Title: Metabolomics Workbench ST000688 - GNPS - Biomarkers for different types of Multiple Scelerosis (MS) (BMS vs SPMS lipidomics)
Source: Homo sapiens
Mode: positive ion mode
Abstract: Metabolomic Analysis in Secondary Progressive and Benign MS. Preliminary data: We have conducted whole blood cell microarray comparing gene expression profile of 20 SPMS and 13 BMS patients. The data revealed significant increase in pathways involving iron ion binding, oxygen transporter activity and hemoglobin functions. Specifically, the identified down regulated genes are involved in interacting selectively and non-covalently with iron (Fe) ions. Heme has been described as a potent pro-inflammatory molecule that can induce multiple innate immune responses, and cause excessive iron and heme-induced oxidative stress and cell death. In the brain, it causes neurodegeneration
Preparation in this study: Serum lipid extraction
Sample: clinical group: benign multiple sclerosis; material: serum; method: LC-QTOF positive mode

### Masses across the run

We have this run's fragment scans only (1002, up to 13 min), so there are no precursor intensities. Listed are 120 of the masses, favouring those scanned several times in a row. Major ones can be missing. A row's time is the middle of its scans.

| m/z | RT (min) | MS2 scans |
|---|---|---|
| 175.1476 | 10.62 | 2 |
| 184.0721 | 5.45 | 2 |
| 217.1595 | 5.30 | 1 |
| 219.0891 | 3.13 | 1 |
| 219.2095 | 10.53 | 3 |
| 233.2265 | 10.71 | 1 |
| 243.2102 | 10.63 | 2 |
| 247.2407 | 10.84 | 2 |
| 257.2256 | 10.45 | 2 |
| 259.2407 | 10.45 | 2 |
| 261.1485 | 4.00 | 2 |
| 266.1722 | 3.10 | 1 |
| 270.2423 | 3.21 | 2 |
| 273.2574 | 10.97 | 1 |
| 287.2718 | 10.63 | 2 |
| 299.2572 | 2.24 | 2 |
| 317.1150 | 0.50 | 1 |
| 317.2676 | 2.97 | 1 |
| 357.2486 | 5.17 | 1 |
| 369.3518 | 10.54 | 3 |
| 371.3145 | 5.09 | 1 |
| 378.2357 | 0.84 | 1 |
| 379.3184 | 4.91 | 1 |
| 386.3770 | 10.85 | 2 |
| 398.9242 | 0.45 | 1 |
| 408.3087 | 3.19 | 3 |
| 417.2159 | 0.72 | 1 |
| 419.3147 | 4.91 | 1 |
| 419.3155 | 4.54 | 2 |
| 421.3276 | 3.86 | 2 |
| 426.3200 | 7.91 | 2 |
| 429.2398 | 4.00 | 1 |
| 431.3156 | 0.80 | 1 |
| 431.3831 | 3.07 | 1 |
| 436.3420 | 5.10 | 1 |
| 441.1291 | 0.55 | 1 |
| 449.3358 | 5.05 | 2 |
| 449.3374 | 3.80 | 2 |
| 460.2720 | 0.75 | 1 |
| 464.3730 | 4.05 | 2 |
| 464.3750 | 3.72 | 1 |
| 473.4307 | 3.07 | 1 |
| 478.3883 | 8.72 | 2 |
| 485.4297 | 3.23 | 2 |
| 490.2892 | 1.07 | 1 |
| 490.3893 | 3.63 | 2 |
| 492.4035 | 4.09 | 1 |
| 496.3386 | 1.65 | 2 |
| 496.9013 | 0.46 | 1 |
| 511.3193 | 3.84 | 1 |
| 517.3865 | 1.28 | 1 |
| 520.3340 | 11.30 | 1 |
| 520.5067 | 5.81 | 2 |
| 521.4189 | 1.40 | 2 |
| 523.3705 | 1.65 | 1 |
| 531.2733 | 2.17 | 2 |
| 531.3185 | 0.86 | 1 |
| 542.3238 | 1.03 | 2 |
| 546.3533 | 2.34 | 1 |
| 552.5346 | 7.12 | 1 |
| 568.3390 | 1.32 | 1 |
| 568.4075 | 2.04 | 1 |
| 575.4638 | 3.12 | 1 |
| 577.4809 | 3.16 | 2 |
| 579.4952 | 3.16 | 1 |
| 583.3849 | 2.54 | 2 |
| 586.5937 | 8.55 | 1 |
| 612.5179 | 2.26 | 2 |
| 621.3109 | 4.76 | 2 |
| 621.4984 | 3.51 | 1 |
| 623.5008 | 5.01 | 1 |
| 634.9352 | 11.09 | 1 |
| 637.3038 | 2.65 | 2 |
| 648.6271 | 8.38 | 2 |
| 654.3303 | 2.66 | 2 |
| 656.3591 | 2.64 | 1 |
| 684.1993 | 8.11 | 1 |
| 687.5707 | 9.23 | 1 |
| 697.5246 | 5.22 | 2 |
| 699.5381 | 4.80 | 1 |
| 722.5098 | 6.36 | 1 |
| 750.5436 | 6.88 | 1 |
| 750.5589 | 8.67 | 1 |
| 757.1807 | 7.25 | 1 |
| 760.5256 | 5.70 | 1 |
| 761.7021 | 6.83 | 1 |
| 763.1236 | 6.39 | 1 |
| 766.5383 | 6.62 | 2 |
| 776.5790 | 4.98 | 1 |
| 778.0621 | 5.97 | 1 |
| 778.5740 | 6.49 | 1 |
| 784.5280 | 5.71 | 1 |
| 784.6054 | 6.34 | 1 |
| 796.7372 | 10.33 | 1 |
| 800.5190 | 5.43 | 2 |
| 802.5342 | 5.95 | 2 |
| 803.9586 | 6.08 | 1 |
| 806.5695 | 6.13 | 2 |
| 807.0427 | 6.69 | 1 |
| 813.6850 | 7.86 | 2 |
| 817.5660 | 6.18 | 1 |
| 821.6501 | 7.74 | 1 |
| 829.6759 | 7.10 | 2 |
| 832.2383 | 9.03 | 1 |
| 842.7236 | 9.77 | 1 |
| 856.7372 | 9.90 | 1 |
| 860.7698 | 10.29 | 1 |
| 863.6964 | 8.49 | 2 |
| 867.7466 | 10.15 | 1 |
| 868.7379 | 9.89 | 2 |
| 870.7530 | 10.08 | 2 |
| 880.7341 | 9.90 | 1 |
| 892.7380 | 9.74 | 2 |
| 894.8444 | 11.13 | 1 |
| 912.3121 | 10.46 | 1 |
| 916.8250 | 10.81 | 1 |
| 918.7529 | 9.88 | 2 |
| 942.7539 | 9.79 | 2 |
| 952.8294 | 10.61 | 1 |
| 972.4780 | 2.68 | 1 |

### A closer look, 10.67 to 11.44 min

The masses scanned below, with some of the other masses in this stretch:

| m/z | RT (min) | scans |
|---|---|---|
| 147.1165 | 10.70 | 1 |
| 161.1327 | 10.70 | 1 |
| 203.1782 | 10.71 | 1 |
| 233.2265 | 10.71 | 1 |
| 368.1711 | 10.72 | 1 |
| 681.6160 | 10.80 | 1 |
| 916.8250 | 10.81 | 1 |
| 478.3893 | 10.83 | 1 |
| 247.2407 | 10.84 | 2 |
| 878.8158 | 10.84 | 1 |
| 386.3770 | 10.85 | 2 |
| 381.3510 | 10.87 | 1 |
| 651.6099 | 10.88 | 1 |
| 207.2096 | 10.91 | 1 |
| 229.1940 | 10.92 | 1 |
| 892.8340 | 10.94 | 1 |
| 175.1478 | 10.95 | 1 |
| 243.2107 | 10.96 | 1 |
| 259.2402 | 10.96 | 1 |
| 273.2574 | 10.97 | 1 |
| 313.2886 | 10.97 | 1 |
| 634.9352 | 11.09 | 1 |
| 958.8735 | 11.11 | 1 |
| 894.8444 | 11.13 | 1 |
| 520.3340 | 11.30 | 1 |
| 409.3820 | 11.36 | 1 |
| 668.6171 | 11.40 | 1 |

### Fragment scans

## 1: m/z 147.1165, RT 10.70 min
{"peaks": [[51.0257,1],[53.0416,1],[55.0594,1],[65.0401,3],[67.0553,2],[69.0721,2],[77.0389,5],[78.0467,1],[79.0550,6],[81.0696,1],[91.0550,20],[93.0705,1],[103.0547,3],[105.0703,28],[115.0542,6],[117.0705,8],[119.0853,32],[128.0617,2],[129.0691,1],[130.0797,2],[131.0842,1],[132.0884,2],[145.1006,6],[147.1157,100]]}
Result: The ion is C11H15+.
Annotated peaks: 77.0389 = C6H5+ | 79.0550 = C6H7+ | 81.0696 = C6H9+ | 91.0550 = C7H7+ | 93.0705 = C7H9+ | 103.0547 = C8H7+ | 105.0703 = C8H9+ | 117.0705 = C9H9+ | 119.0853 = C9H11+ | 147.1157 = precursor

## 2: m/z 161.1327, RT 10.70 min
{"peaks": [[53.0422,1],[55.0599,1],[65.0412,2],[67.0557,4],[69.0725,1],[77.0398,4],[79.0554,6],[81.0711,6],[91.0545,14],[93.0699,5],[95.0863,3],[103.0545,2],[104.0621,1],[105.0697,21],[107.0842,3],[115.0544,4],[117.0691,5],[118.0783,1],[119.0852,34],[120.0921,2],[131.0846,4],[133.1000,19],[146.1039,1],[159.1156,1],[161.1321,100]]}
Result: The ion is C12H17+.
Annotated peaks: 91.0545 = C7H7+ | 93.0699 = C7H9+ | 95.0863 = C7H11+ | 103.0545 = C8H7+ | 105.0697 = C8H9+ | 117.0691 = C9H9+ | 119.0852 = C9H11+ | 131.0846 = C10H11+ | 161.1321 = precursor

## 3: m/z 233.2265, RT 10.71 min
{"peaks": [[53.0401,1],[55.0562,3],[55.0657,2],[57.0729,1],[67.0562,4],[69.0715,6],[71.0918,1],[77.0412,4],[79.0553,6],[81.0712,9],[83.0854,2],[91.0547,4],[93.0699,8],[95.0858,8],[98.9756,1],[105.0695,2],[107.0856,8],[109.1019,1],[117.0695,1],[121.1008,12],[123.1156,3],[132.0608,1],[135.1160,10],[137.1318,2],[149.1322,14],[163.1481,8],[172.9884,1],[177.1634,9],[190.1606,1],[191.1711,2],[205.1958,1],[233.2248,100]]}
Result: The ion is C17H29+.
Annotated peaks: 83.0854 = C6H11+ | 91.0547 = C7H7+ | 93.0699 = C7H9+ | 95.0858 = C7H11+ | 105.0695 = C8H9+ | 107.0856 = C8H11+ | 109.1019 = C8H13+ | 121.1008 = C9H13+ | 135.1160 = C10H15+ | 137.1318 = C10H17+ | 149.1322 = C11H17+ | 163.1481 = C12H19+ | 177.1634 = C13H21+ | 205.1958 = C15H25+ | 233.2248 = precursor
Structure candidates for C17H30O [M+H-H2O]+, most likely first: 11% heptadeca-7,9,12-trien-6-ol, CCCCC=CCC=CC=CC(O)CCCCC | 4% C=CCCCCCC(O)C=CC=CCCCCC (in silico) | 85% other

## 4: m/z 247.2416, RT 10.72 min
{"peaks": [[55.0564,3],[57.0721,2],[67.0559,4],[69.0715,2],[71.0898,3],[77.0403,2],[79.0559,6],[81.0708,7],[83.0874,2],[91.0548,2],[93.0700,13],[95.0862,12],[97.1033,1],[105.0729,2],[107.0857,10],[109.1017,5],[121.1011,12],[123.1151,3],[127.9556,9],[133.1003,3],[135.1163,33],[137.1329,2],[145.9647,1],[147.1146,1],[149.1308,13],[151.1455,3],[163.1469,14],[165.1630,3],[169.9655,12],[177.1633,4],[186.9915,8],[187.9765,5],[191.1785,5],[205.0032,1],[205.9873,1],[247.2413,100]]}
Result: The ion is C18H31+.
Annotated peaks: 81.0708 = C6H9+ | 91.0548 = C7H7+ | 93.0700 = C7H9+ | 95.0862 = C7H11+ | 107.0857 = C8H11+ | 109.1017 = C8H13+ | 121.1011 = C9H13+ | 133.1003 = C10H13+ | 135.1163 = C10H15+ | 137.1329 = C10H17+ | 165.1630 = C12H21+ | 177.1633 = C13H21+ | 191.1785 = C14H23+ | 247.2413 = precursor

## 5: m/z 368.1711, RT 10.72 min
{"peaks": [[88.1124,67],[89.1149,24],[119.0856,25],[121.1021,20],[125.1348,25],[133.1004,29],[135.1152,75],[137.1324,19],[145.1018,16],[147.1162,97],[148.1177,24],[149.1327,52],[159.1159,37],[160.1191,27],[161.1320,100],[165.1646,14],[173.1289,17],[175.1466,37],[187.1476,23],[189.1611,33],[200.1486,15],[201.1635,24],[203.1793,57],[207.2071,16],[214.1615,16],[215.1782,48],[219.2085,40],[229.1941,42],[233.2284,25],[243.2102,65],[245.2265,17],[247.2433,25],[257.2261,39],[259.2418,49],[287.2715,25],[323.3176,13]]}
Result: Small ions: 165.1646 C12H21+, 161.1320 C12H17+, 159.1159 C12H15+, 149.1327 C11H17+, 147.1162 C11H15+, 145.1018 C11H13+, 137.1324 C10H17+, 133.1004 C10H13+, 121.1021 C9H13+, 119.0856 C9H11+, 88.1124 C5H14N+. No confident formula. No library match.

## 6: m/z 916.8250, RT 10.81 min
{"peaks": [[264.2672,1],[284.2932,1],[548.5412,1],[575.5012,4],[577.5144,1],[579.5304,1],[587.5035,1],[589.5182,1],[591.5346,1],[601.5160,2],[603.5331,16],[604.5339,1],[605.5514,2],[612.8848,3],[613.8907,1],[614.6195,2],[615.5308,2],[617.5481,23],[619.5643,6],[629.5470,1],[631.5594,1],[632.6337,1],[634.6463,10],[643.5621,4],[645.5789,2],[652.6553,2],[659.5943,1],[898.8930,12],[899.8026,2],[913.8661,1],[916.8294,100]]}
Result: The ion is C58H110NO6+. Likely class: Glycerolipids.
Annotated peaks: 264.2672 = C18H34N+ | 575.5012 = C37H67O4+ | 589.5182 = C38H69O4+ | 601.5160 = C39H69O4+ | 603.5331 = C39H71O4+ | 605.5514 = C39H73O4+ | 614.6195 = C42H80NO+ | 615.5308 = C40H71O4+ | 617.5481 = C40H73O4+ | 619.5643 = C40H75O4+ | 632.6337 = C42H82NO2+ | 634.6463 = C42H84NO2+ | 643.5621 = C42H75O4+ | 645.5789 = C42H77O4+ | 899.8026 = C58H107O6+ | 916.8294 = precursor

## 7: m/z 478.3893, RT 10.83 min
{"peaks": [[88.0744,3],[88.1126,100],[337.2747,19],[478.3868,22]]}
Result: The ion is C29H52NO4+. Likely class: Steroids and steroid derivatives.
Annotated peaks: 88.1126 = C5H14N+ | 337.2747 = C21H37O3+ | 478.3868 = precursor

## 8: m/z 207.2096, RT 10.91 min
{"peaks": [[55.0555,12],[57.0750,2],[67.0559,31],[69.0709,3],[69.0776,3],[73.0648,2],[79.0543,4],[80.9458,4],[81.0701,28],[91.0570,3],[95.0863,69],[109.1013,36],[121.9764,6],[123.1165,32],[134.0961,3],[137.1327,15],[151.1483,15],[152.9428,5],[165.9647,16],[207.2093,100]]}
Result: The ion is C15H27+.
Annotated peaks: 79.0543 = C6H7+ | 81.0701 = C6H9+ | 95.0863 = C7H11+ | 109.1013 = C8H13+ | 123.1165 = C9H15+ | 137.1327 = C10H17+ | 151.1483 = C11H19+ | 207.2093 = precursor

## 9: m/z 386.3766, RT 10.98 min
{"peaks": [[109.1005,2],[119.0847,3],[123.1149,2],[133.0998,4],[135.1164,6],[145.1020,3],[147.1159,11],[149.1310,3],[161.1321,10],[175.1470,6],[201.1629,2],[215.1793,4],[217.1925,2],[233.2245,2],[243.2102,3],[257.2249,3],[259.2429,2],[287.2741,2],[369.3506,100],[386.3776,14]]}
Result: The ion is C27H48N+. Likely class: Steroids and steroid derivatives.
Annotated peaks: 135.1164 = C10H15+ | 147.1159 = C11H15+ | 161.1321 = C12H17+ | 175.1470 = C13H19+ | 215.1793 = C16H23+ | 369.3506 = C27H45+ | 386.3776 = precursor

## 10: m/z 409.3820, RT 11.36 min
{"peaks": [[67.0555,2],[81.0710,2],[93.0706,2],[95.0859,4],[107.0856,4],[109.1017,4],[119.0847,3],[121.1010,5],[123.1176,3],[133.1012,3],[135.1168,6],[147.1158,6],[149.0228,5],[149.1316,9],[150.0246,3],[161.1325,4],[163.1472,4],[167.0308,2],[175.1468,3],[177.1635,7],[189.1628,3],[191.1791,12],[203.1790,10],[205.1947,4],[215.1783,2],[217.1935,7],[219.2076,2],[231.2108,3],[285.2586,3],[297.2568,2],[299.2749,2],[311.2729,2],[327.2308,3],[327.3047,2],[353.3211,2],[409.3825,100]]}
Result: Tentative composition C30H49+. The call may need more than this one scan.
Annotated peaks: 93.0706 = C7H9+ | 95.0859 = C7H11+ | 107.0856 = C8H11+ | 109.1017 = C8H13+ | 119.0847 = C9H11+ | 121.1010 = C9H13+ | 123.1176 = C9H15+ | 133.1012 = C10H13+ | 135.1168 = C10H15+ | 147.1158 = C11H15+ | 149.1316 = C11H17+ | 161.1325 = C12H17+ | 163.1472 = C12H19+ | 177.1635 = C13H21+ | 189.1628 = C14H21+ | 191.1791 = C14H23+ | 203.1790 = C15H23+ | 205.1947 = C15H25+ | 215.1783 = C16H23+ | 231.2108 = C17H27+ | 285.2586 = C21H33+ | 297.2568 = C22H33+ | 299.2749 = C22H35+ | 311.2729 = C23H35+ | 327.3047 = C24H39+ | 353.3211 = C26H41+ | 409.3825 = precursor

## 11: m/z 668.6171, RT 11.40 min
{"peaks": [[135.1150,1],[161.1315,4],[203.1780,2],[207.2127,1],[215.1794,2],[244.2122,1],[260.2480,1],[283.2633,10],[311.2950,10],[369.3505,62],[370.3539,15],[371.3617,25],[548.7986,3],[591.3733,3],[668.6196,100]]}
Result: Tentative composition C41H82NO5+. The call may need more than this one scan.

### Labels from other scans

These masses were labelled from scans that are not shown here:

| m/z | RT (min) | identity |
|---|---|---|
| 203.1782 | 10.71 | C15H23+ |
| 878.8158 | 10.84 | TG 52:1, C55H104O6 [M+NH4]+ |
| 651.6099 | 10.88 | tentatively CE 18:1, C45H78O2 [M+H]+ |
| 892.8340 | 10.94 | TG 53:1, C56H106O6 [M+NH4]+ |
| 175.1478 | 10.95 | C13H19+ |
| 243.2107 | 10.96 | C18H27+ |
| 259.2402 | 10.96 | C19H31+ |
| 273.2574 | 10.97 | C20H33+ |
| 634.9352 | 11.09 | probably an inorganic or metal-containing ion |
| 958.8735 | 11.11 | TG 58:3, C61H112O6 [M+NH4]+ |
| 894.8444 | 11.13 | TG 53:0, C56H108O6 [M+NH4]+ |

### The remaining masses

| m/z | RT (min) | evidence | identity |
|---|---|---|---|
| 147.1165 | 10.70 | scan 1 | C11H15+ |
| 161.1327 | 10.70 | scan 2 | C12H17+ |
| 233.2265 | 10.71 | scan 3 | C17H29+ |
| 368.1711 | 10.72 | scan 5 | unknown |
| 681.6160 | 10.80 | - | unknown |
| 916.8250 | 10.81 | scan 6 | C58H110NO6+ |
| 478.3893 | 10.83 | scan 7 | C29H52NO4+ |
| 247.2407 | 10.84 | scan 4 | C18H31+ |
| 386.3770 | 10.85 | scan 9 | C27H48N+ |
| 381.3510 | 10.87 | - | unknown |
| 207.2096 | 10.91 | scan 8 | C15H27+ |
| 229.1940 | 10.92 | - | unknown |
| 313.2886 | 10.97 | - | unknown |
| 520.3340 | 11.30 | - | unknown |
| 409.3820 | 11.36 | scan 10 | tentatively C30H49+ |
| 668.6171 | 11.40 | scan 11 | tentatively C41H82NO5+ |